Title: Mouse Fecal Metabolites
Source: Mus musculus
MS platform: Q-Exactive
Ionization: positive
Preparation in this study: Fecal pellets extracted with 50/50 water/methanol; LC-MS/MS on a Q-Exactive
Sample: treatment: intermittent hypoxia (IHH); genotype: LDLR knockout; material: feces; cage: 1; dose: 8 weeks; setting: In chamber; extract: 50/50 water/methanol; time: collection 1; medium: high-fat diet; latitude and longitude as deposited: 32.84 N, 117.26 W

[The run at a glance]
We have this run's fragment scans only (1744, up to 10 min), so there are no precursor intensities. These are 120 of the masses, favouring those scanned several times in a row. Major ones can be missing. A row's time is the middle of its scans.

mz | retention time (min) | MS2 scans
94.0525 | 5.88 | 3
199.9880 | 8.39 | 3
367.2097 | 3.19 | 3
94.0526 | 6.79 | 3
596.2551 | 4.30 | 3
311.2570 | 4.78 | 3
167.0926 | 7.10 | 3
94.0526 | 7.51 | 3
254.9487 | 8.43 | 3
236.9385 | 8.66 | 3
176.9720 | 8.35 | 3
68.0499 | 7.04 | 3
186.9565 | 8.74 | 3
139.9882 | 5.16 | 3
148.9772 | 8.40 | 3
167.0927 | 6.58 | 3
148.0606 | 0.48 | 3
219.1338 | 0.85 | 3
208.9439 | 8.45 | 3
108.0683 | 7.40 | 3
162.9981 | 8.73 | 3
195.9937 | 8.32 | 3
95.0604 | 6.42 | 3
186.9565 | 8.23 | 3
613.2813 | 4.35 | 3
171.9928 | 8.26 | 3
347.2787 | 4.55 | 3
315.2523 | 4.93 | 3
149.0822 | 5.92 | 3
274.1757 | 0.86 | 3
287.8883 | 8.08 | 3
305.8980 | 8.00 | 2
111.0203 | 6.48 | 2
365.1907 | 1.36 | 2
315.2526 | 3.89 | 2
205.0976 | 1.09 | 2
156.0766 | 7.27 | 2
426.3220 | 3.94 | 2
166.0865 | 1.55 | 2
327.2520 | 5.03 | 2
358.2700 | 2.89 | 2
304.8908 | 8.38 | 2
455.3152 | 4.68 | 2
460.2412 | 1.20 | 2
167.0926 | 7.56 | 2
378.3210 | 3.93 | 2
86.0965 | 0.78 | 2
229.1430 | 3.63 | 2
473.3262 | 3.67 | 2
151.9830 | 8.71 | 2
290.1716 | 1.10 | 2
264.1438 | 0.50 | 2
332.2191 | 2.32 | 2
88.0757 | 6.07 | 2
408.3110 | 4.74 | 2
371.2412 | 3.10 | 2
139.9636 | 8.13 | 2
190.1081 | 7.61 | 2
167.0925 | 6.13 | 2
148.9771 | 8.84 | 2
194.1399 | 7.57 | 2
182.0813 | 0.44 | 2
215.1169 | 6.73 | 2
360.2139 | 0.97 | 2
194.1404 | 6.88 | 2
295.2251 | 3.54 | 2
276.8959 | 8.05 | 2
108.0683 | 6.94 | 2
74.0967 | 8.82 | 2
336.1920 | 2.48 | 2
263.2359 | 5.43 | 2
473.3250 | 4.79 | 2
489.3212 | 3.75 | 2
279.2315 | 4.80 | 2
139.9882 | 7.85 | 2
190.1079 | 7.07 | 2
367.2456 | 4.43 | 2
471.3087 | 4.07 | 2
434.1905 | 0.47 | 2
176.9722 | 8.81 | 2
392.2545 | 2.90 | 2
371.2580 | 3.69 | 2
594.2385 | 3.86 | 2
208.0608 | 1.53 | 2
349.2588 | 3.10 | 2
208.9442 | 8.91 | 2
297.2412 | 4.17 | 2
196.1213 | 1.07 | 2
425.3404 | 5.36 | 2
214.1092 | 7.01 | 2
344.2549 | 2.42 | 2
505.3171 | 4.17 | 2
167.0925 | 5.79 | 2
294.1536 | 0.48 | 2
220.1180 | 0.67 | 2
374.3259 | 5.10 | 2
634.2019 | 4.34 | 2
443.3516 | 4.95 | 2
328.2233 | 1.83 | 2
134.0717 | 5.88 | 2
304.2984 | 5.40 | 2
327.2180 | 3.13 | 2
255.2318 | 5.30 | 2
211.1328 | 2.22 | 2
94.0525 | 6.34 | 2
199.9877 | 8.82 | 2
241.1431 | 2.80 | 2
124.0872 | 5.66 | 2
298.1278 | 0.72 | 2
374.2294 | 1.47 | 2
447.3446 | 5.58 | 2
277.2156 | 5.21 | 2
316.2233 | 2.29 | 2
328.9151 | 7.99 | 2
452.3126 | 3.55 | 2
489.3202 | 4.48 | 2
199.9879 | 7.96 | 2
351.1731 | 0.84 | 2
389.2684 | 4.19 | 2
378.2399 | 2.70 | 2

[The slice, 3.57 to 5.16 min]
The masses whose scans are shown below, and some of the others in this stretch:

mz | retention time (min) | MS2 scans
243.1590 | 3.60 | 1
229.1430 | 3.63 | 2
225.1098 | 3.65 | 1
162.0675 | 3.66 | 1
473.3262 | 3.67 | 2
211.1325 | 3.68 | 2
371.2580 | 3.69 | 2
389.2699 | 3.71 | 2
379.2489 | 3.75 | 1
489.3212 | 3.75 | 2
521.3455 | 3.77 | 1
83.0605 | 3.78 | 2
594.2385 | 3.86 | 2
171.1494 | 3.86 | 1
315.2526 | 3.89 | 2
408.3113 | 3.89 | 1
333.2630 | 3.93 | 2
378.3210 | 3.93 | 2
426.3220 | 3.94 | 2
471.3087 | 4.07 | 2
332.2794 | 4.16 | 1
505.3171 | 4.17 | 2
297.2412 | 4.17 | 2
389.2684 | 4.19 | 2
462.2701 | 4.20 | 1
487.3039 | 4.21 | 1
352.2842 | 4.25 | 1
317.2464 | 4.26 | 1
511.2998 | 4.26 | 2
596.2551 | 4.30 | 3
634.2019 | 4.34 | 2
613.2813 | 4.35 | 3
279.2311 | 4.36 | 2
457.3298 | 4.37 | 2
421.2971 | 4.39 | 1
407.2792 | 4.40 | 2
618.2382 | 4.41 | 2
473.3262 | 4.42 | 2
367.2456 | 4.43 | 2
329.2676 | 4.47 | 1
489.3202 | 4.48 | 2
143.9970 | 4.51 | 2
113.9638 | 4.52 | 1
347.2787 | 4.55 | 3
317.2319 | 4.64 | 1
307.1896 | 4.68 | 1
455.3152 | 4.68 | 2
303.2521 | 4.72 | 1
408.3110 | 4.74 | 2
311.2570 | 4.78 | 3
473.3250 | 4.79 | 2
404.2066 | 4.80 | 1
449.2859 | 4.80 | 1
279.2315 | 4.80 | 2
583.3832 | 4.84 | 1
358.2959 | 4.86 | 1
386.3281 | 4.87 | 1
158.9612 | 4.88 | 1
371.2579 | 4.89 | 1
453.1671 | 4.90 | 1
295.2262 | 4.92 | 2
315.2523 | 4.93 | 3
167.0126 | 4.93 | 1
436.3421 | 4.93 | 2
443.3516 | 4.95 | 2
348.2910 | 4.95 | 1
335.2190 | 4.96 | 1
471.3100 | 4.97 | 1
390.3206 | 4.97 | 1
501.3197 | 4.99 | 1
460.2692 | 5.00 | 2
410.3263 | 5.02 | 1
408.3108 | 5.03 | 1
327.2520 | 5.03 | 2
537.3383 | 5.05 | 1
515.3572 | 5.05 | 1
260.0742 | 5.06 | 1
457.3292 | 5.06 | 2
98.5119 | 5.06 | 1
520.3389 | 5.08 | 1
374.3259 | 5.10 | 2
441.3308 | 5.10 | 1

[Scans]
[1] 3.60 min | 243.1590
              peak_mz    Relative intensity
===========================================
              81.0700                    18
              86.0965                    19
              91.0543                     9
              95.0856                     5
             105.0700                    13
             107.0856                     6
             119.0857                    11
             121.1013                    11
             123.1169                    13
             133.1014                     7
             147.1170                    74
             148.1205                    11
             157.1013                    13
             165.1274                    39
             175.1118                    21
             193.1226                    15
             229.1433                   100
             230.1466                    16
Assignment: By mass alone: 123.1169 C9H15+, 121.1013 C9H13+, 107.0856 C8H11+, 95.0856 C7H11+, 86.0965 C5H12N+, 81.0700 C6H9+. Possible markers: 86.0965 (leucine or isoleucine immonium).

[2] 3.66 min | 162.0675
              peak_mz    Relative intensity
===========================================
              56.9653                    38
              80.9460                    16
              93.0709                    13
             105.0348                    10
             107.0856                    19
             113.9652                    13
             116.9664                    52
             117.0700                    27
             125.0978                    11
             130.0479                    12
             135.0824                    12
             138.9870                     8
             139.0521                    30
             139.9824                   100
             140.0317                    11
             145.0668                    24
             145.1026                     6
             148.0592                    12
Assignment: By mass alone: 117.0700 C9H9+, 93.0709 C7H9+.

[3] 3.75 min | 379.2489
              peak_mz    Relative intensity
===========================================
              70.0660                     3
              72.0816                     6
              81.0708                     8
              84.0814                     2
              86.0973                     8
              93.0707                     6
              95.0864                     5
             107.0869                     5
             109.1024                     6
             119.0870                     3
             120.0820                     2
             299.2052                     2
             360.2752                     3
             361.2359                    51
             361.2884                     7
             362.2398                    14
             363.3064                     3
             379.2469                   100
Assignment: Ranked ion formulas (unconfirmed): C23H31N4O+ 0.88. If right, neutral C23H30N4O, [M+H]+. Under C23H31N4O+: assigned ions: 361.2359 C23H29N4+, 120.0820 C8H10N+, 119.0870 C9H11+, 109.1024 C8H13+, 107.0869 C8H11+, 95.0864 C7H11+, 93.0707 C7H9+, 86.0973 C5H12N+, 84.0814 C5H10N+, 81.0708 C6H9+, 72.0816 C4H10N+, 70.0660 C4H8N+.

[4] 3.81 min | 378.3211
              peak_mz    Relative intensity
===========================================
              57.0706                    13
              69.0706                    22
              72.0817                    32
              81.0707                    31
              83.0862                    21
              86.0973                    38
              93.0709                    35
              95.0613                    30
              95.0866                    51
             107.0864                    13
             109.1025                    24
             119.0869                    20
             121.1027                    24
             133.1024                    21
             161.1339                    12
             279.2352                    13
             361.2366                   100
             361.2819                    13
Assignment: Ion formula probably C20H44NO5+. Estimated probability 0.70.
Peaks:
  57.0706 C4H9+
  69.0706 C5H9+
  81.0707 C6H9+
  83.0862 C6H11+
  93.0709 C7H9+
  95.0866 C7H11+
  107.0864 C8H11+
  109.1025 C8H13+
  119.0869 C9H11+
  121.1027 C9H13+
  133.1024 C10H13+
  161.1339 C12H17+

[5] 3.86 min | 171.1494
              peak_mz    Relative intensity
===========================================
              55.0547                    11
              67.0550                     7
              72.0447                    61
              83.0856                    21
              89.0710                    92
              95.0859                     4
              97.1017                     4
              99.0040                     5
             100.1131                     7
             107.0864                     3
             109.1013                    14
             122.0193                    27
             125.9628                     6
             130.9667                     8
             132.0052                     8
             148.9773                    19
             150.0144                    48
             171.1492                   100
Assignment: [M+H]+ of C9H18N2O; best candidate, uncertain: 3-Cyclohexyl-1,1-dimethylurea, CN(C)C(=O)NC1CCCCC1. Estimated probability 0.62.
Peaks:
  55.0547 C4H7+ loss of C5H12N2O
  67.0550 C5H7+ loss of C4H12N2O
  72.0447 C3H6NO+ loss of C6H13N
  83.0856 C6H11+ loss of C3H8N2O
  89.0710 C3H9N2O+ loss of C6H10
  95.0859 C7H11+ loss of C2H8N2O
  97.1017 C7H13+ loss of C2H6N2O
  100.1131 C6H14N+ loss of C3H5NO
  109.1013 C8H13+ loss of CH6N2O
  171.1492 C9H19N2O+ precursor
Chance of each structure for C9H18N2O [M+H]+:
  3-Cyclohexyl-1,1-dimethylurea, CN(C)C(=O)NC1CCCCC1 (62%)
  not listed (38%)

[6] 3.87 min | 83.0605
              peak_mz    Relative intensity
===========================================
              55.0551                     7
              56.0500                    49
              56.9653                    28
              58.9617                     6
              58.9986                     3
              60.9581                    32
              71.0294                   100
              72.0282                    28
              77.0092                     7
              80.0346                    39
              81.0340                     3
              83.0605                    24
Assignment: Composition C4H7N2+; not identified further. A better scan would help confirm this. Some main peaks are unassigned, so the spectrum may be mixed.

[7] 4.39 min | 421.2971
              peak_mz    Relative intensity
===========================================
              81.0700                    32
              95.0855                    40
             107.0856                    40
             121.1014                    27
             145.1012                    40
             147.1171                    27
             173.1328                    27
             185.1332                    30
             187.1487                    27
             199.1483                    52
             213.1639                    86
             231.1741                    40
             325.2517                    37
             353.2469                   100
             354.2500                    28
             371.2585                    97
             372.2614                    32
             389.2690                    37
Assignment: C25H40O5, [M+H]+: COC(=O)CCC(C)C1CCC2C3C(O)CC4CC(O)CCC4(C)C3CC(=O)C12C or an isomer (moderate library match). Compound class: Steroids and steroid derivatives.
Peaks:
  95.0855 C7H11+
  107.0856 C8H11+
  121.1014 C9H13+
  145.1012 C11H13+
  147.1171 C11H15+
  173.1328 C13H17+
  185.1332 C14H17+
  199.1483 C15H19+
  213.1639 C16H21+
  231.1741 C16H23O+ loss of C9H18O4
  325.2517 C23H33O+
  353.2469 C24H33O2+
  371.2585 C24H35O3+
  389.2690 C24H37O4+ loss of CH4O

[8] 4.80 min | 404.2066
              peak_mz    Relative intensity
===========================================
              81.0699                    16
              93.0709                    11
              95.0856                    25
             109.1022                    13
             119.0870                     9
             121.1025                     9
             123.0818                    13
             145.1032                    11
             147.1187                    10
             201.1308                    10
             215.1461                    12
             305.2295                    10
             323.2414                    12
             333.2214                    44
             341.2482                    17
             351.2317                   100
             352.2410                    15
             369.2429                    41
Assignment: By mass alone: 123.0818 C8H11O+, 121.1025 C9H13+, 109.1022 C8H13+, 95.0856 C7H11+, 93.0709 C7H9+, 81.0699 C6H9+.

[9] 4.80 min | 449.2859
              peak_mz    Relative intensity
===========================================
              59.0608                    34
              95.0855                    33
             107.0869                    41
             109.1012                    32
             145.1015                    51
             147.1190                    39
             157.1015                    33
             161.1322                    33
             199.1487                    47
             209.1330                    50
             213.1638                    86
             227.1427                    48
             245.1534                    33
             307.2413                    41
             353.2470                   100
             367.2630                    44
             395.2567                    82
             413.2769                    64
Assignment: Losses from the precursor: 3 H2O to 395.2567. By mass alone: 157.1015 C12H13+, 145.1015 C11H13+, 109.1012 C8H13+, 107.0869 C8H11+, 95.0855 C7H11+, 59.0608 C2H7N2+.

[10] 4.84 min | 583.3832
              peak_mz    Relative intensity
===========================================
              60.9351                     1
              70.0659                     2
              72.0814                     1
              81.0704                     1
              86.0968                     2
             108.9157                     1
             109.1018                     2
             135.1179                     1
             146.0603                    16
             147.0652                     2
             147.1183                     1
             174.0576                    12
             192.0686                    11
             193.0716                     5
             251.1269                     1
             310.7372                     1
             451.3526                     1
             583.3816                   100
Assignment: By mass alone: 135.1179 C10H15+, 109.1018 C8H13+, 86.0968 C5H12N+, 81.0704 C6H9+, 72.0814 C4H10N+, 70.0659 C4H8N+.

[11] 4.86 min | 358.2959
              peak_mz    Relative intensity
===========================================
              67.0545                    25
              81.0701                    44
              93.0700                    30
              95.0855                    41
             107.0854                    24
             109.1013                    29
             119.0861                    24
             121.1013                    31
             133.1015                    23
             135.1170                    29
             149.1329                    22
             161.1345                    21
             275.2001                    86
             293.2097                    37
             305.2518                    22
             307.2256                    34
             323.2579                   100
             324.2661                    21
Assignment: Ion formula probably C20H40NO4+. Estimated probability 0.62.
Peaks:
  67.0545 C5H7+
  81.0701 C6H9+
  93.0700 C7H9+
  95.0855 C7H11+
  107.0854 C8H11+
  109.1013 C8H13+
  119.0861 C9H11+
  121.1013 C9H13+
  133.1015 C10H13+
  135.1170 C10H15+
  149.1329 C11H17+
  323.2579 C20H35O3+ loss of H2O + NH3

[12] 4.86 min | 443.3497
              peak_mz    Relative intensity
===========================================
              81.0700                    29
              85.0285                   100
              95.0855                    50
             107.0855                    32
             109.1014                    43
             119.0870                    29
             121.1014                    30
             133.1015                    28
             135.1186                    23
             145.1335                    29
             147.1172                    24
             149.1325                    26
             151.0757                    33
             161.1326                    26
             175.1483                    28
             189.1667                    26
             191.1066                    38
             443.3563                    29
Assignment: By mass alone: 161.1326 C12H17+, 149.1325 C11H17+, 147.1172 C11H15+, 133.1015 C10H13+, 121.1014 C9H13+, 109.1014 C8H13+, 107.0855 C8H11+, 95.0855 C7H11+, 85.0285 C4H5O2+, 81.0700 C6H9+. Ranked ion formulas (unconfirmed): C24H47N2O5+ 0.10.

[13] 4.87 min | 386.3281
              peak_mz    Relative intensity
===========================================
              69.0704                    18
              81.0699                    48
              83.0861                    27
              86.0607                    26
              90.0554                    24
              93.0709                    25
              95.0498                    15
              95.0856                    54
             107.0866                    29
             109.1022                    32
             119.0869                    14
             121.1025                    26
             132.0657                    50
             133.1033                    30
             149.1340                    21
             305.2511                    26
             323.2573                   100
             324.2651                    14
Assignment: Ion formula probably C22H44NO4+. This spectrum alone may not be enough to confirm it. Estimated probability 0.53.
Peaks:
  69.0704 C5H9+
  81.0699 C6H9+
  83.0861 C6H11+
  86.0607 C4H8NO+
  90.0554 C3H8NO2+
  93.0709 C7H9+
  95.0498 C6H7O+
  95.0856 C7H11+
  107.0866 C8H11+
  109.1022 C8H13+
  119.0869 C9H11+
  121.1025 C9H13+
  132.0657 C5H10NO3+
  149.1340 C11H17+
  323.2573 C20H35O3+

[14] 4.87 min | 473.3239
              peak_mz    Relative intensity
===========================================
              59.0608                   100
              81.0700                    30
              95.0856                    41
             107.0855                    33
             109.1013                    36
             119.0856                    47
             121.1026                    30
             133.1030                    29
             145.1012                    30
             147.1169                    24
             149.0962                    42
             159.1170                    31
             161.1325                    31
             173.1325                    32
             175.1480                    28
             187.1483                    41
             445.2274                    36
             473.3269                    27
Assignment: Likely formula C29H44O5 ([M+H]+, ion C29H45O5+). A better scan would help confirm this. Estimated probability 0.81.
Peaks:
  81.0700 C6H9+
  95.0856 C7H11+
  107.0855 C8H11+
  109.1013 C8H13+
  119.0856 C9H11+
  121.1026 C9H13+
  145.1012 C11H13+
  147.1169 C11H15+
  149.0962 C10H13O+
  159.1170 C12H15+
  161.1325 C12H17+
  173.1325 C13H17+
  175.1480 C13H19+
  187.1483 C14H19+
  473.3269 C29H45O5+ precursor

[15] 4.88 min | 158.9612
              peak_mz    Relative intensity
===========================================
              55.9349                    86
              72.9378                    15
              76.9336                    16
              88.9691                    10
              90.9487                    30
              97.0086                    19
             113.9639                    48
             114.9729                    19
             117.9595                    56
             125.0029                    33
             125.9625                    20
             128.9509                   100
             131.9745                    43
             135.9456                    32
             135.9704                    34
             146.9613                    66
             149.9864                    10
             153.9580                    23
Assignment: Reads as inorganic or metal-containing ion. Estimated probability 0.80.

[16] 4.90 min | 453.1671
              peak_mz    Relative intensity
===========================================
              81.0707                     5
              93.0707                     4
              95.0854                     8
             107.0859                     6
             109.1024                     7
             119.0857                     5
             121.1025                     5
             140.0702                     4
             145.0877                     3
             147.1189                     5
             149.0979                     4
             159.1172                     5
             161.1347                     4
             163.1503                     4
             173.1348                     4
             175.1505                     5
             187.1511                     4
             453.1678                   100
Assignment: By mass alone: 159.1172 C12H15+, 121.1025 C9H13+, 119.0857 C9H11+, 109.1024 C8H13+, 107.0859 C8H11+, 95.0854 C7H11+, 93.0707 C7H9+, 81.0707 C6H9+.

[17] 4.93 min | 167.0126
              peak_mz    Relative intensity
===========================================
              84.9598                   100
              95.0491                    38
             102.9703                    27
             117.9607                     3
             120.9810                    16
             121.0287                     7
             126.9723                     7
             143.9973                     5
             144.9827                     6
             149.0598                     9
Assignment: Reads as inorganic or metal-containing ion. Estimated probability 0.80.

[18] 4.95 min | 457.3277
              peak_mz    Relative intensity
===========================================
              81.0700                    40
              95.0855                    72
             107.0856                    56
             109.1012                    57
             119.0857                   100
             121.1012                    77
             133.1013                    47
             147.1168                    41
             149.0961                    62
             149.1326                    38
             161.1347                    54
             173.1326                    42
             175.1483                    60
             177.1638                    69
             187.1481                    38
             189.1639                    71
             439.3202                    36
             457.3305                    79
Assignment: Likely formula C29H44O4 ([M+H]+, ion C29H45O4+). A better scan would help confirm this. Estimated probability 0.75.
Peaks:
  81.0700 C6H9+
  95.0855 C7H11+
  107.0856 C8H11+
  109.1012 C8H13+
  119.0857 C9H11+
  121.1012 C9H13+
  133.1013 C10H13+
  147.1168 C11H15+
  149.0961 C10H13O+
  149.1326 C11H17+
  173.1326 C13H17+
  175.1483 C13H19+
  177.1638 C13H21+
  187.1481 C14H19+
  189.1639 C14H21+
  439.3202 C29H43O3+ loss of H2O
  457.3305 C29H45O4+ precursor

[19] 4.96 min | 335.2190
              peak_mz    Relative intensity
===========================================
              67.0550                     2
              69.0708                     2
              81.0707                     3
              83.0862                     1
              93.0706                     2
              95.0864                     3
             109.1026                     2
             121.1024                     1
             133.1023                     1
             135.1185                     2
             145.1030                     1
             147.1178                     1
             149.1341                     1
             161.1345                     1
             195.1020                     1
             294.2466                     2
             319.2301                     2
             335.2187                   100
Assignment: By mass alone: 147.1178 C11H15+, 133.1023 C10H13+, 121.1024 C9H13+, 109.1026 C8H13+, 95.0864 C7H11+, 93.0706 C7H9+, 83.0862 C6H11+, 81.0707 C6H9+, 69.0708 C5H9+, 67.0550 C5H7+.

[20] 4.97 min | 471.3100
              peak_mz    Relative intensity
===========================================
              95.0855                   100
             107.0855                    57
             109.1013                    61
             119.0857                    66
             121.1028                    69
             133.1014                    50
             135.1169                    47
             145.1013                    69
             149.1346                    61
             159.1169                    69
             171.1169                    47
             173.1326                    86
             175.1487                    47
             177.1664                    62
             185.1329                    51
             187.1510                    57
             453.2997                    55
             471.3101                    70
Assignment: Ion formula probably C29H43O5+. Estimated probability 0.80.
Peaks:
  95.0855 C7H11+
  107.0855 C8H11+
  109.1013 C8H13+
  119.0857 C9H11+
  133.1014 C10H13+
  135.1169 C10H15+
  145.1013 C11H13+
  159.1169 C12H15+
  171.1169 C13H15+
  173.1326 C13H17+
  175.1487 C13H19+
  185.1329 C14H17+
  453.2997 C29H41O4+ loss of H2O
  471.3101 C29H43O5+ precursor

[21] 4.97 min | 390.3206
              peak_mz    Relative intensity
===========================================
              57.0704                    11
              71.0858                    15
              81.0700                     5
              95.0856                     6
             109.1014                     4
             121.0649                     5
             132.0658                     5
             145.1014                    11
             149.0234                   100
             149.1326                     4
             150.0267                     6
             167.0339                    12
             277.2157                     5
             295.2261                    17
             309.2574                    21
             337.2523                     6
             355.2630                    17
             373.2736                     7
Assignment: Ion formula probably C21H44NO5+. A better scan would help confirm this.

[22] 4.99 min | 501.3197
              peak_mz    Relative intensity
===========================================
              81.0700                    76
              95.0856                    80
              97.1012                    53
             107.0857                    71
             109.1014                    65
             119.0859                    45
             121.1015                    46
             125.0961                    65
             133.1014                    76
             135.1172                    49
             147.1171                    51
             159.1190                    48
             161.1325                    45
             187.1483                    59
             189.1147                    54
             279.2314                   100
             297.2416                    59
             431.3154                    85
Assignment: Ion formula probably C30H45O6+. Estimated probability 0.81.
Peaks:
  81.0700 C6H9+
  95.0856 C7H11+
  97.1012 C7H13+
  107.0857 C8H11+
  109.1014 C8H13+
  119.0859 C9H11+
  121.1015 C9H13+
  125.0961 C8H13O+
  133.1014 C10H13+
  135.1172 C10H15+
  147.1171 C11H15+
  161.1325 C12H17+
  187.1483 C14H19+
  279.2314 C18H31O2+
  297.2416 C18H33O3+
  431.3154 C27H43O4+ loss of C3H2O2

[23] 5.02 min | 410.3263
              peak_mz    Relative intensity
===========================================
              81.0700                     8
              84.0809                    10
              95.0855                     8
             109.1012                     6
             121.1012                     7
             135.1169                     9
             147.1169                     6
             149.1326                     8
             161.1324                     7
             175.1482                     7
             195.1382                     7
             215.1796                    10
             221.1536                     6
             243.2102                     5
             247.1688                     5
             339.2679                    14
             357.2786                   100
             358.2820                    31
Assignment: Likely Deoxycholic acid, CC(CCC(=O)O)C1CCC2C3CCC4CC(O)CCC4(C)C3CC(O)C12C or a close isomer (C24H40O4, [M+NH4]+). Estimated probability 0.85. Class: Steroids and steroid derivatives.
Peaks:
  81.0700 C6H9+
  95.0855 C7H11+
  109.1012 C8H13+
  121.1012 C9H13+
  135.1169 C10H15+
  147.1169 C11H15+
  149.1326 C11H17+
  161.1324 C12H17+
  175.1482 C13H19+
  195.1382 C12H19O2+
  215.1796 C16H23+
  221.1536 C14H21O2+ loss of C10H23NO2
  339.2679 C24H35O+
  357.2786 C24H37O2+ loss of 2 H2O + NH3
Chance of each structure for C24H40O4 [M+NH4]+:
  Deoxycholic acid, CC(CCC(=O)O)C1CCC2C3CCC4CC(O)CCC4(C)C3CC(O)C12C (41%)
  Hyodeoxycholic acid, CC(CCC(=O)O)C1CCC2C3CC(O)C4CC(O)CCC4(C)C3CCC12C (8%)
  ChenoDeoxyCholic acid, CC(CCC(=O)O)C1CCC2C3C(O)CC4CC(O)CCC4(C)C3CCC12C (8%)
  CC(CCC(=O)O)C1CCC2C3CCC4CC(O)CCC4(C)C3C(O)CC12C (4%)
  11beta,12beta-Dihydroxy-5beta-cholan-24-oic Acid, CC(CCC(=O)O)C1CCC2C3CCC4CCCCC4(C)C3C(O)C(O)C12C (4%)
  not listed (35%)

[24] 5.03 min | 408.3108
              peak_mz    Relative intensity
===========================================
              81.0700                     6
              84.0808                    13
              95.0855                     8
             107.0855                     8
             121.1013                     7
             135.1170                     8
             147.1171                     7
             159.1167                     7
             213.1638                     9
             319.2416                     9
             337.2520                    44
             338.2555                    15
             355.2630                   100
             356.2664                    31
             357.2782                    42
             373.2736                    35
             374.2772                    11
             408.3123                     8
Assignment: Tentatively 7alpha-hydroxy-3-oxo-5beta-cholan-24-oate, CC(CCC(=O)O)C1CCC2C3C(O)CC4CC(=O)CCC4(C)C3CCC12C or a related isomer (C24H38O4, [M+NH4]+). Estimated probability 0.69. Class: Steroids and steroid derivatives.
Peaks:
  81.0700 C6H9+
  95.0855 C7H11+
  107.0855 C8H11+
  121.1013 C9H13+
  135.1170 C10H15+
  147.1171 C11H15+
  159.1167 C12H15+
  213.1638 C16H21+
  319.2416 C24H31+
  337.2520 C24H33O+
  355.2630 C24H35O2+ loss of 2 H2O + NH3
  373.2736 C24H37O3+ loss of H2O + NH3
  408.3123 C24H42NO4+ precursor
Chance of each structure for C24H38O4 [M+NH4]+:
  7alpha-hydroxy-3-oxo-5beta-cholan-24-oate, CC(CCC(=O)O)C1CCC2C3C(O)CC4CC(=O)CCC4(C)C3CCC12C (42%)
  12alpha-hydroxy-3-oxo-5beta-cholan-24-oate, CC(CCC(=O)O)C1CCC2C3CCC4CC(=O)CCC4(C)C3CC(O)C12C (24%)
  3beta-Hydroxy-11-oxo-5beta-cholan-24-oic Acid, CC(CCC(=O)O)C1CCC2C3CCC4CC(O)CCC4(C)C3C(=O)CC12C (6%)
  CC(CCC(=O)O)C1CCC2C3CC(=O)C4CC(O)CCC4(C)C3CCC12C (5%)
  not listed (23%)

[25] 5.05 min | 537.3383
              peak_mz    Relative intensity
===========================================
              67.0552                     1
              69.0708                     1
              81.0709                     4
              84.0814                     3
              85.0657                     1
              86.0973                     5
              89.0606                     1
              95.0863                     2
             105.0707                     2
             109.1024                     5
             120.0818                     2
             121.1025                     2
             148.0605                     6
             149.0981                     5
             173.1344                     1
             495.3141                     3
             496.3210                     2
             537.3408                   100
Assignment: By mass alone: 121.1025 C9H13+, 120.0818 C8H10N+, 109.1024 C8H13+, 105.0707 C8H9+, 95.0863 C7H11+, 89.0606 C4H9O2+, 86.0973 C5H12N+, 84.0814 C5H10N+, 81.0709 C6H9+, 69.0708 C5H9+, 67.0552 C5H7+. Possible markers: 120.0818 (phenylalanine immonium), 89.0606 (polyethylene glycol unit), 86.0973 (leucine or isoleucine immonium).

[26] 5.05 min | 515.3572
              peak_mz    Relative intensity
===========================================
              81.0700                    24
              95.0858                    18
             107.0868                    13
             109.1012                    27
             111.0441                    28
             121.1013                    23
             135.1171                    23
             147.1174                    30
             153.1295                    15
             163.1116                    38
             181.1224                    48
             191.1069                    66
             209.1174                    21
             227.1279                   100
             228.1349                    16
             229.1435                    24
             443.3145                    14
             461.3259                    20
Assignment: Losses from the precursor: 3 H2O to 461.3259. By mass alone: 147.1174 C11H15+, 135.1171 C10H15+, 121.1013 C9H13+, 109.1012 C8H13+, 107.0868 C8H11+, 95.0858 C7H11+, 81.0700 C6H9+. Ranked ion formulas (unconfirmed): C28H51O8+ 0.41.

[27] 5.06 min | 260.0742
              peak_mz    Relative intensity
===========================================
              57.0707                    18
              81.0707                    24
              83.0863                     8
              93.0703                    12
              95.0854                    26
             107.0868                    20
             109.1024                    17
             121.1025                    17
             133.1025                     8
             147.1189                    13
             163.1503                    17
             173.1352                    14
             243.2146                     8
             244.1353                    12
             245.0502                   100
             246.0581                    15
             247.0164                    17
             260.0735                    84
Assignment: Ion formula probably C14H14NO2S+. Estimated probability 0.59.
Peaks:
  57.0707 C4H9+
  81.0707 C6H9+ loss of C8H5NO2S
  93.0703 C7H9+ loss of C7H5NO2S
  107.0868 C8H11+ loss of C6H3NO2S
  246.0581 C13H12NO2S+ loss of CH2
  260.0735 C14H14NO2S+ precursor

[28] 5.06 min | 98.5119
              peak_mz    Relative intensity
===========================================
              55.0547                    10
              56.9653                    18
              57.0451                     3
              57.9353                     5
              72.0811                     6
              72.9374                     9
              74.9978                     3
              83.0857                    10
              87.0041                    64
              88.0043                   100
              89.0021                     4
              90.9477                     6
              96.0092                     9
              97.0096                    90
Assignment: Unknown.

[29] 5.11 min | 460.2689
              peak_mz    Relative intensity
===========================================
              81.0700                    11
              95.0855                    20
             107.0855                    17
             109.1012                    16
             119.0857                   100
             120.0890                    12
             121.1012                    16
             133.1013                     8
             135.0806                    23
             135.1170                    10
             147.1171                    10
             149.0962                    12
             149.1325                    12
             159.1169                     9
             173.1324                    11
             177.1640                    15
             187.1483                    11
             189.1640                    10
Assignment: By mass alone: 159.1169 C12H15+, 149.1325 C11H17+, 147.1171 C11H15+, 135.1170 C10H15+, 133.1013 C10H13+, 121.1012 C9H13+, 119.0857 C9H11+, 109.1012 C8H13+, 107.0855 C8H11+, 95.0855 C7H11+, 81.0700 C6H9+. Ranked ion formulas (unconfirmed): C26H38NO6+ 0.26. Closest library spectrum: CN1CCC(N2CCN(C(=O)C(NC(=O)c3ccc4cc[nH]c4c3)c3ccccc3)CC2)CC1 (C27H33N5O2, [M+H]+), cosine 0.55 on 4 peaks; too weak to name it.

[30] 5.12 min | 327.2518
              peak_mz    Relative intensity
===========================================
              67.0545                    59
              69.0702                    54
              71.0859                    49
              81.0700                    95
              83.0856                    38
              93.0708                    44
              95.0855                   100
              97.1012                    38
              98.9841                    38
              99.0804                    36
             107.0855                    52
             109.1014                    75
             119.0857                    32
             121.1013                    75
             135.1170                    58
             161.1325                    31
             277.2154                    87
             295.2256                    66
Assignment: Losses from the precursor: CH4O to 295.2256. By mass alone: 135.1170 C10H15+, 121.1013 C9H13+, 119.0857 C9H11+, 109.1014 C8H13+, 107.0855 C8H11+, 97.1012 C7H13+, 95.0855 C7H11+, 93.0708 C7H9+, 83.0856 C6H11+, 81.0700 C6H9+, 71.0859 C5H11+, 69.0702 C5H9+, 67.0545 C5H7+.

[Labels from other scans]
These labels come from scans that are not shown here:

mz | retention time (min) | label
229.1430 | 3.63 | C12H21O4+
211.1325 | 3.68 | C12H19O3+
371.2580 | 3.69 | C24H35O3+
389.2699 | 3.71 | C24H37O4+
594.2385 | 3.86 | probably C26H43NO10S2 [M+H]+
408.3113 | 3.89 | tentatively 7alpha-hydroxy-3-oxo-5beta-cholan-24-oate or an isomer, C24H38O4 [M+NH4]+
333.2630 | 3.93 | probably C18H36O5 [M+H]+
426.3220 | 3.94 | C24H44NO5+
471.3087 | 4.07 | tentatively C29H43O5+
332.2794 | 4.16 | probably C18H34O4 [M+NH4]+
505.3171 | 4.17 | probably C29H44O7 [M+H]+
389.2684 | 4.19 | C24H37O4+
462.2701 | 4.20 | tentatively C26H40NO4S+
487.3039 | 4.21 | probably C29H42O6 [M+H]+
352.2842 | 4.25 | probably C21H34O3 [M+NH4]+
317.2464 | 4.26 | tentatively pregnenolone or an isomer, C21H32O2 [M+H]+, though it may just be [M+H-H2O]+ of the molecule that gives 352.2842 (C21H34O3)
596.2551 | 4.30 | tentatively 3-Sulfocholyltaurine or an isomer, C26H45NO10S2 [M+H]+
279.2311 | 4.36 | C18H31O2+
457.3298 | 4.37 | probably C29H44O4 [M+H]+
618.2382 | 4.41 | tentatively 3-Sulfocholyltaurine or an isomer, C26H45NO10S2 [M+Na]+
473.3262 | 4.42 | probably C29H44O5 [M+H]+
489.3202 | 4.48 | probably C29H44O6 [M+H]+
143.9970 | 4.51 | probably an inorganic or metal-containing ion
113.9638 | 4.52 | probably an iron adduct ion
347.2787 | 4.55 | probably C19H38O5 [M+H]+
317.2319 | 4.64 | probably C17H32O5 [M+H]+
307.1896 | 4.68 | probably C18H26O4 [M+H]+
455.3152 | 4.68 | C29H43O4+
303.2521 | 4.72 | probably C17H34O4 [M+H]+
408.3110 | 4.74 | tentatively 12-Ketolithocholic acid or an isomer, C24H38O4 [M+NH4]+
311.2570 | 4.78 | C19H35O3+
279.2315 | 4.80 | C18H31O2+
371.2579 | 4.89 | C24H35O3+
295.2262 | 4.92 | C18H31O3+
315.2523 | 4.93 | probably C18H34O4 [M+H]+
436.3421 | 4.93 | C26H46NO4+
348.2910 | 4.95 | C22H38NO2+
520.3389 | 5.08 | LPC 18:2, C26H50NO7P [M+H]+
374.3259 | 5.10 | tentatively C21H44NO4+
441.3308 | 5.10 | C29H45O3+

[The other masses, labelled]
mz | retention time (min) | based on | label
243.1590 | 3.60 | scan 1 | unknown
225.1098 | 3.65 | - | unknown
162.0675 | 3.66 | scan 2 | unknown
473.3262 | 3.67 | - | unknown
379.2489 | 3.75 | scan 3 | unknown
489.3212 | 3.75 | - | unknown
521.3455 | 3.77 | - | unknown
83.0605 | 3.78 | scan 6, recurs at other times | probably C4H7N2+ (the spectrum may be mixed) (perhaps background, or a peak's tail)
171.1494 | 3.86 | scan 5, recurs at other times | tentatively 3-Cyclohexyl-1,1-dimethylurea, C9H18N2O [M+H]+ (perhaps background, or a peak's tail)
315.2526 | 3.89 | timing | probably [M+H-H2O]+ of the molecule that gives 333.2630 (C18H36O5)
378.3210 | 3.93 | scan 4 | tentatively C20H44NO5+
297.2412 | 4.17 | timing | probably [M+H-H2O]+ of the molecule that gives 332.2794 (C18H34O4)
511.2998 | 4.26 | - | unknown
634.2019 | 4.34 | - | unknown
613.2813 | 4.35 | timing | probably [M+NH4]+ of the molecule that gives 596.2551 (tentatively 3-Sulfocholyltaurine or an isomer)
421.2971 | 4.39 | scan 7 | tentatively COC(=O)CCC(C)C1CCC2C3C(O)CC4CC(O)CCC4(C)C3CC(=O)C12C or an isomer, C25H40O5 [M+H]+
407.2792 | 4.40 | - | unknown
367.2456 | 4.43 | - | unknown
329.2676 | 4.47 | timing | probably [M+H-H2O]+ of the molecule that gives 347.2787 (C19H38O5)
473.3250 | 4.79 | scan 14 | probably C29H44O5 [M+H]+
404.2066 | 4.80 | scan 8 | unknown
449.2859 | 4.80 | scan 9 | unknown
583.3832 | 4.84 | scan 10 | unknown
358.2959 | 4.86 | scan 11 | tentatively C20H40NO4+
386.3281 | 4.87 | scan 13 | tentatively C22H44NO4+
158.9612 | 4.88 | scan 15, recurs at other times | probably an inorganic or metal-containing ion (perhaps background, or a peak's tail)
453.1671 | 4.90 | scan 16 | unknown
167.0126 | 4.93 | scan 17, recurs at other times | probably an inorganic or metal-containing ion (perhaps background, or a peak's tail)
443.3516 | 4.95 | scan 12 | unknown
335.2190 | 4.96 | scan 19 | unknown
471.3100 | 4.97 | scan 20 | tentatively C29H43O5+
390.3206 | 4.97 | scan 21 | tentatively C21H44NO5+
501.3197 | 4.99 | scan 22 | tentatively C30H45O6+
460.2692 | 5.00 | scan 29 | unknown
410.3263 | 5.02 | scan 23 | likely Deoxycholic acid or an isomer, C24H40O4 [M+NH4]+
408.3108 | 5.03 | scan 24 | tentatively 7alpha-hydroxy-3-oxo-5beta-cholan-24-oate or an isomer, C24H38O4 [M+NH4]+
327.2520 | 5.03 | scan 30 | unknown
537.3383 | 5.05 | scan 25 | unknown
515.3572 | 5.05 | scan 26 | unknown
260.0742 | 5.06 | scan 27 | tentatively C14H14NO2S+
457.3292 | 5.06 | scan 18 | probably C29H44O4 [M+H]+
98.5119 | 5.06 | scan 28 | unknown

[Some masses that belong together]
- At 3.93 min, 2 masses probably come from one molecule, C18H36O5: 333.2630 [M+H]+ and 315.2526 [M+H-H2O]+.
- At 4.16 min, 2 masses probably come from one molecule, C18H34O4: 332.2794 [M+NH4]+ and 297.2412 [M+H-H2O]+.
- At 4.30 min, 2 masses probably come from one molecule, tentatively 3-Sulfocholyltaurine or an isomer (C26H45NO10S2): 596.2551 [M+H]+ and 613.2813 [M+NH4]+.
- At 4.55 min, 2 masses probably come from one molecule, C19H38O5: 347.2787 [M+H]+ and 329.2676 [M+H-H2O]+.